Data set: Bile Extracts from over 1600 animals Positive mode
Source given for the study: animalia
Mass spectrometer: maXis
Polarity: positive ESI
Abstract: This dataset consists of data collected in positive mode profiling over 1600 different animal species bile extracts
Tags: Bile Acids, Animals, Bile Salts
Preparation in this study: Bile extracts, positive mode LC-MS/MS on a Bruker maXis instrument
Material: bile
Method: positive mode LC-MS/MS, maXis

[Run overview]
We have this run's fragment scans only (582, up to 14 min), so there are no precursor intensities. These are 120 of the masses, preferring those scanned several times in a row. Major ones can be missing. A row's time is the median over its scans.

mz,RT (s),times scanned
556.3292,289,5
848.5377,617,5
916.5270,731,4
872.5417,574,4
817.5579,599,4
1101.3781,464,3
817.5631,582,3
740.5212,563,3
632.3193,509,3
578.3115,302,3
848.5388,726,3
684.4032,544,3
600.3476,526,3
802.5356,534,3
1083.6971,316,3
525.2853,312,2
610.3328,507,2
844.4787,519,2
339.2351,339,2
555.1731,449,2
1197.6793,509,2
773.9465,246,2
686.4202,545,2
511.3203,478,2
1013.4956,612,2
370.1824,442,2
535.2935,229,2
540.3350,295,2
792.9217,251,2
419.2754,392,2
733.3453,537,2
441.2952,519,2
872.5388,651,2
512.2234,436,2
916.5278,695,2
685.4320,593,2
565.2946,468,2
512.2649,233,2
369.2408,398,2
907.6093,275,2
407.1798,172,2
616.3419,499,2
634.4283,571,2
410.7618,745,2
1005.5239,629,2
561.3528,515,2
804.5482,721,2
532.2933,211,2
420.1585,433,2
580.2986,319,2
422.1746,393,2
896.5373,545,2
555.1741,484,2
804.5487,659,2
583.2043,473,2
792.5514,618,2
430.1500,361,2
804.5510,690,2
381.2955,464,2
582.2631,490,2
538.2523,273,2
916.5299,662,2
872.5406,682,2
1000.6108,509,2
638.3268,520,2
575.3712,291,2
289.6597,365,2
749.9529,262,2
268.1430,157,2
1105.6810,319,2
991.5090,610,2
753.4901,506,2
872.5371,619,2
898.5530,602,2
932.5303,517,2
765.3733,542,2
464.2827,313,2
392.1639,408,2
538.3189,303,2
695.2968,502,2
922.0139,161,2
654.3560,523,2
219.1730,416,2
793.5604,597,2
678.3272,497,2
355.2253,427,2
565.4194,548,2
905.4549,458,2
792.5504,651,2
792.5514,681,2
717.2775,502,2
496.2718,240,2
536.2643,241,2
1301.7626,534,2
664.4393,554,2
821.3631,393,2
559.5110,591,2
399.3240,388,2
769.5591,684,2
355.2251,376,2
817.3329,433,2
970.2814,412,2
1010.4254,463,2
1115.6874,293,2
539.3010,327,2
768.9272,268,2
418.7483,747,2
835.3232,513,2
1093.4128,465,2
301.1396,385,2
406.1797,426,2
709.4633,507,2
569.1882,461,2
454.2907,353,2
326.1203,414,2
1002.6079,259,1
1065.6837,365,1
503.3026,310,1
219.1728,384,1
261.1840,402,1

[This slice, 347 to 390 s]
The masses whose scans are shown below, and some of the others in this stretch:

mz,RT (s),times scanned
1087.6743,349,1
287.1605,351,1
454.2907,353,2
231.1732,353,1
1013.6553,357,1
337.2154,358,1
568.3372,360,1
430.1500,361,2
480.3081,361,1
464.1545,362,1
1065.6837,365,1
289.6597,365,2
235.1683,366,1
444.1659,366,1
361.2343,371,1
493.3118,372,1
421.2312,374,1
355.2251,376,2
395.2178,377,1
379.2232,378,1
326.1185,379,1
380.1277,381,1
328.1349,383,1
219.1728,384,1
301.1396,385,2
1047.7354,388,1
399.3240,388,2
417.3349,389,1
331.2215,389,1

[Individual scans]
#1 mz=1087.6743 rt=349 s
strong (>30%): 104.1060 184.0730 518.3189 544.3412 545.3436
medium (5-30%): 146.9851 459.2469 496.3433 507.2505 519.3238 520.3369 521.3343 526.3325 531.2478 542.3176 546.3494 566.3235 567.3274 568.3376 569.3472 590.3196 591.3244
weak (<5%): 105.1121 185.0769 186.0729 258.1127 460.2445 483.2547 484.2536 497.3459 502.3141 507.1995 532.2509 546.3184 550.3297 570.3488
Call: The ion is C56H101N2O14P2+. Some main peaks are unassigned, so the spectrum may be mixed.

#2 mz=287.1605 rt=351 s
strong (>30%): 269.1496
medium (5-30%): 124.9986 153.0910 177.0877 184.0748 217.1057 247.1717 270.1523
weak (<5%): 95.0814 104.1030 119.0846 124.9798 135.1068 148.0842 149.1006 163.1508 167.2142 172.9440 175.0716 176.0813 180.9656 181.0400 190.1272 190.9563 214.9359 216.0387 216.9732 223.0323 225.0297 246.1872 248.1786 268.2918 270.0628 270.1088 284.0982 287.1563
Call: Precursor loses H2O to 269.1496.

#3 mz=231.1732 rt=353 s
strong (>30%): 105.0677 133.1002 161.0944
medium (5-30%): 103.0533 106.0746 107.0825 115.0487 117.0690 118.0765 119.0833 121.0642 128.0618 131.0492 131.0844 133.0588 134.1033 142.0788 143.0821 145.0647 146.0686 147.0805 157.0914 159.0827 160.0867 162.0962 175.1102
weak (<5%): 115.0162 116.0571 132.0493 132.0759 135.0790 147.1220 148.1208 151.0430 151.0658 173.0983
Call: The ion is C16H23O+.
Peak assignments: 103.0533: C8H7+; 117.0690: C9H9+; 121.0642: C8H9O+; 128.0618: C10H8+•; 131.0492: C9H7O+; 131.0844: C10H11+; 133.1002: C10H13+; 145.0647: C10H9O+; 147.0805: C10H11O+; 160.0867: C11H12O+•; 161.0944: C11H13O+; 175.1102: C12H15O+

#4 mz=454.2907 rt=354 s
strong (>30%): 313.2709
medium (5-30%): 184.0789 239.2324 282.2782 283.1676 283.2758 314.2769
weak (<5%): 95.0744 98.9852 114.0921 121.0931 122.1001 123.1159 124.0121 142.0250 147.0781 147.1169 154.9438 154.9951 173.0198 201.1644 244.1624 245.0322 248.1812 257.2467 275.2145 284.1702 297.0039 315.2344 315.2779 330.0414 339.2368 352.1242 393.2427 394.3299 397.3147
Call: The ion is C21H45NO7P+. This scan alone may not settle the call.
Peak assignments: 282.2782: C18H36NO+; 313.2709: C19H37O3+

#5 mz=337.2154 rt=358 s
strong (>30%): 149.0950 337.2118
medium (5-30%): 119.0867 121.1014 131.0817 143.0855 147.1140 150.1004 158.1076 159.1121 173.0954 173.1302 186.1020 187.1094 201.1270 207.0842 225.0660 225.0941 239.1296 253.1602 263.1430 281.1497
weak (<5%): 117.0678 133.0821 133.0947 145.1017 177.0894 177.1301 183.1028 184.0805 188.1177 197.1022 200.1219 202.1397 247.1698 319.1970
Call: By mass alone: 159.1121 C7H15N2O2+, 143.0855 C11H11+.

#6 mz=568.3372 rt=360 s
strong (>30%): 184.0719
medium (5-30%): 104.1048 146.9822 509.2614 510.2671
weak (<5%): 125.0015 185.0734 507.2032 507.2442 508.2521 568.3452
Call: Tentative composition C28H52NNaO7P+. This scan alone may not settle the call.
Peak assignments: 509.2614: C25H43NaO7P+

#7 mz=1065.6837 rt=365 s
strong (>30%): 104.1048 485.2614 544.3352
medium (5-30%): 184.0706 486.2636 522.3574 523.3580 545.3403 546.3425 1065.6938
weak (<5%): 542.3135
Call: The ion is C52H104N2NaO14P2+. Some main peaks are unassigned, so the spectrum may be mixed.

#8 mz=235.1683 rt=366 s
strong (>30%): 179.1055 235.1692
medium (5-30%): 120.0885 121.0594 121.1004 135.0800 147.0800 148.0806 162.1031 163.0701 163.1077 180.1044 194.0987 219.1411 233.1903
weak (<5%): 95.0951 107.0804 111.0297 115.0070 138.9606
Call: Ion C15H23O2+, likely [M+H]+ of C15H22O2; structure open.
Peak assignments: 121.1004: C9H13+; 135.0800: C9H11O+; 147.0800: C10H11O+; 162.1031: C11H14O+•; 179.1055: C11H15O2+; 235.1692: C15H23O2+ precursor

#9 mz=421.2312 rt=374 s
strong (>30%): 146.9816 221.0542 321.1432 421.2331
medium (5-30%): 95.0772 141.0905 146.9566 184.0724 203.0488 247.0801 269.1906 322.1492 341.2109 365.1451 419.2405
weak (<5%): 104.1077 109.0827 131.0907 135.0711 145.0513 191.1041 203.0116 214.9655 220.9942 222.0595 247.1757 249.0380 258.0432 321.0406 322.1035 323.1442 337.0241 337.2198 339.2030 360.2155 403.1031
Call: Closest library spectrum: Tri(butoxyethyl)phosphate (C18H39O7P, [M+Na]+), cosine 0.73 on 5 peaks; too weak to name it. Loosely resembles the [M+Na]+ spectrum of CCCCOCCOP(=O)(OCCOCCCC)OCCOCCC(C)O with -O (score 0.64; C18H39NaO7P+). By mass alone: 141.0905 C8H13O2+.

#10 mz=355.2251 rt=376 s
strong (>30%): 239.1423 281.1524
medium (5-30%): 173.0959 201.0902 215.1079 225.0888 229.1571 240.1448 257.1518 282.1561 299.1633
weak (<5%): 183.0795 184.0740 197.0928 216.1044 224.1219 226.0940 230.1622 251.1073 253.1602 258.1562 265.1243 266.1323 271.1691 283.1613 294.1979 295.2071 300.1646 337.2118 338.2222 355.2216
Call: The ion is C23H31O3+.
Peak assignments: 173.0959: C12H13O+; 201.0902: C13H13O2+; 225.0888: C15H13O2+; 229.1571: C16H21O+; 239.1423: C17H19O+; 257.1518: C17H21O2+; 271.1691: C18H23O2+; 281.1524: C19H21O2+; 299.1633: C19H23O3+; 355.2216: C23H31O3+ precursor

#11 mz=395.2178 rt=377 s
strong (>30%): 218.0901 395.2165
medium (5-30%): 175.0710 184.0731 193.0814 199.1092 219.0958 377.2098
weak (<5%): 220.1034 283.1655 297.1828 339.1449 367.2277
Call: No confident match or formula.

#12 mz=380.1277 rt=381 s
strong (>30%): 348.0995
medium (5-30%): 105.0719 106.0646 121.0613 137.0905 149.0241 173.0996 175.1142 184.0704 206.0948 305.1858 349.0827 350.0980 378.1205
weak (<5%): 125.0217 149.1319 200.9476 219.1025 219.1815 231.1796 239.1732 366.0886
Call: Precursor loses CH4O to 348.0995. By mass alone: 106.0646 C7H8N+.

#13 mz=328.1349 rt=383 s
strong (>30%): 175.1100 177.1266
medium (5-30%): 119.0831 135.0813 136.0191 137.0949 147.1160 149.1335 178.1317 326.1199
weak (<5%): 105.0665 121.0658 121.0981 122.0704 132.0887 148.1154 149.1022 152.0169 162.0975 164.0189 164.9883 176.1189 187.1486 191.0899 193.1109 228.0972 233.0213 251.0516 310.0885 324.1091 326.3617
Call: Tentative composition C19H22NO2S+.
Peak assignments: 137.0949: C9H13O+; 147.1160: C11H15+; 175.1100: C12H15O+; 177.1266: C12H17O+

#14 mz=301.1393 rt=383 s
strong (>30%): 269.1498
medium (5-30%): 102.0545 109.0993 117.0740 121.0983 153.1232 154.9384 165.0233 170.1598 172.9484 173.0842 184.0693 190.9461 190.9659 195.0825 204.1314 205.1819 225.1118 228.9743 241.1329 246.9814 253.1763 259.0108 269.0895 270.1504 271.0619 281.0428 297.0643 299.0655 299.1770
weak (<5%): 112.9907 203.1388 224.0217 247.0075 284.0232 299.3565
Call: Tentative composition C16H22NaO4+. This scan alone may not settle the call.

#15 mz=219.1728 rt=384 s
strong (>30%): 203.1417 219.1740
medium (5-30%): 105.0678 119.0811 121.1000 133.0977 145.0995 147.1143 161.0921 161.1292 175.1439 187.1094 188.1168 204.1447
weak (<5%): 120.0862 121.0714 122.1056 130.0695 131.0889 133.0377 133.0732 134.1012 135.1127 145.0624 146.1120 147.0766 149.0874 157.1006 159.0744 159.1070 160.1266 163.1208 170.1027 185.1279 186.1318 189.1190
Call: Tentative composition C15H23O+.
Peak assignments: 121.1000: C9H13+; 145.0995: C11H13+; 203.1417: C14H19O+; 219.1740: C15H23O+ precursor

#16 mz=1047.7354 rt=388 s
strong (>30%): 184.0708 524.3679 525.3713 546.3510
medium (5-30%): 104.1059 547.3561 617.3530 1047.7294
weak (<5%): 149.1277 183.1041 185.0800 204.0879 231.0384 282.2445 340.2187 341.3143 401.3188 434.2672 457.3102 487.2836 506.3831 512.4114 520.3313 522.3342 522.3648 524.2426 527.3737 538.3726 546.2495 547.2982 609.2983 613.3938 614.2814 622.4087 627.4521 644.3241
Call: The ion is C52H109N2O14P2+. Some main peaks are unassigned, so the spectrum may be mixed.

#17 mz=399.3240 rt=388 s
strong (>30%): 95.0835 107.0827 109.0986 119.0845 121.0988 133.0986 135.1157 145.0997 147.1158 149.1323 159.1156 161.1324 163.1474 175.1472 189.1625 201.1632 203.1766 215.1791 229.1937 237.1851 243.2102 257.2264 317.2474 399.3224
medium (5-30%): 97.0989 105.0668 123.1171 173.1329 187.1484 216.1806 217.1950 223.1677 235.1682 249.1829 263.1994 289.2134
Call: Ion C27H43O2+, likely [M+H-2H2O]+ of C27H46O4; structure open.
Chance of each structure: 3beta,7beta-Dihydroxy-5beta-cholestan-26-oic acid, CC(CCCC(C)C1CCC2C3C(O)CC4CC(O)CCC4(C)C3CCC12C)C(=O)O as [M+H-2H2O]+: 16%; 3-hydroxy-5-cholestenoic acid, CC(CCCC(C)C1CCC2C3CC=C4CC(O)CCC4(C)C3CCC12C)C(=O)O as [M+H-H2O]+: 16%; not listed: 68%
Peak assignments: 119.0845: C9H11+; 123.1171: C9H15+; 135.1157: C10H15+; 145.0997: C11H13+; 147.1158: C11H15+; 149.1323: C11H17+; 159.1156: C12H15+; 161.1324: C12H17+; 163.1474: C12H19+; 175.1472: C13H19+; 189.1625: C14H21+; 201.1632: C15H21+; 215.1791: C16H23+; 223.1677: C14H23O2+; 229.1937: C17H25+; 235.1682: C15H23O2+; 243.2102: C18H27+; 249.1829: C16H25O2+; 263.1994: C17H27O2+; 289.2134: C19H29O2+; 399.3224: C27H43O2+ precursor

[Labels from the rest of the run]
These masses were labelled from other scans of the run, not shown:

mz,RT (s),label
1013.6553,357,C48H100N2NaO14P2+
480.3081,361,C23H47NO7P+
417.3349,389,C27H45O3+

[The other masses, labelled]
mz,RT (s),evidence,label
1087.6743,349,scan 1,probably C56H101N2O14P2+ (the spectrum may be mixed)
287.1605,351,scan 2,no label
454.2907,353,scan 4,probably C21H45NO7P+
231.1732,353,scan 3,C16H23O+
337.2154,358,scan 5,no label
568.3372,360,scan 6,tentatively C28H52NNaO7P+
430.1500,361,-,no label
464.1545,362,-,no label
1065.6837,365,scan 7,probably C52H104N2NaO14P2+ (the spectrum may be mixed)
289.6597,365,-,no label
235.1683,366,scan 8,probably C15H22O2 [M+H]+
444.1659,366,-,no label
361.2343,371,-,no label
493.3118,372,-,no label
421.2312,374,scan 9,no label
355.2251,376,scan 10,C23H31O3+
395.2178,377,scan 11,no label
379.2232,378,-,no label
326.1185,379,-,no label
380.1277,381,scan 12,no label
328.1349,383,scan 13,tentatively C19H22NO2S+
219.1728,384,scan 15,tentatively C15H23O+
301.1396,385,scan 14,tentatively C16H22NaO4+
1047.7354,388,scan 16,probably C52H109N2O14P2+ (the spectrum may be mixed)
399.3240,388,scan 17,probably C27H46O4 [M+H-2H2O]+
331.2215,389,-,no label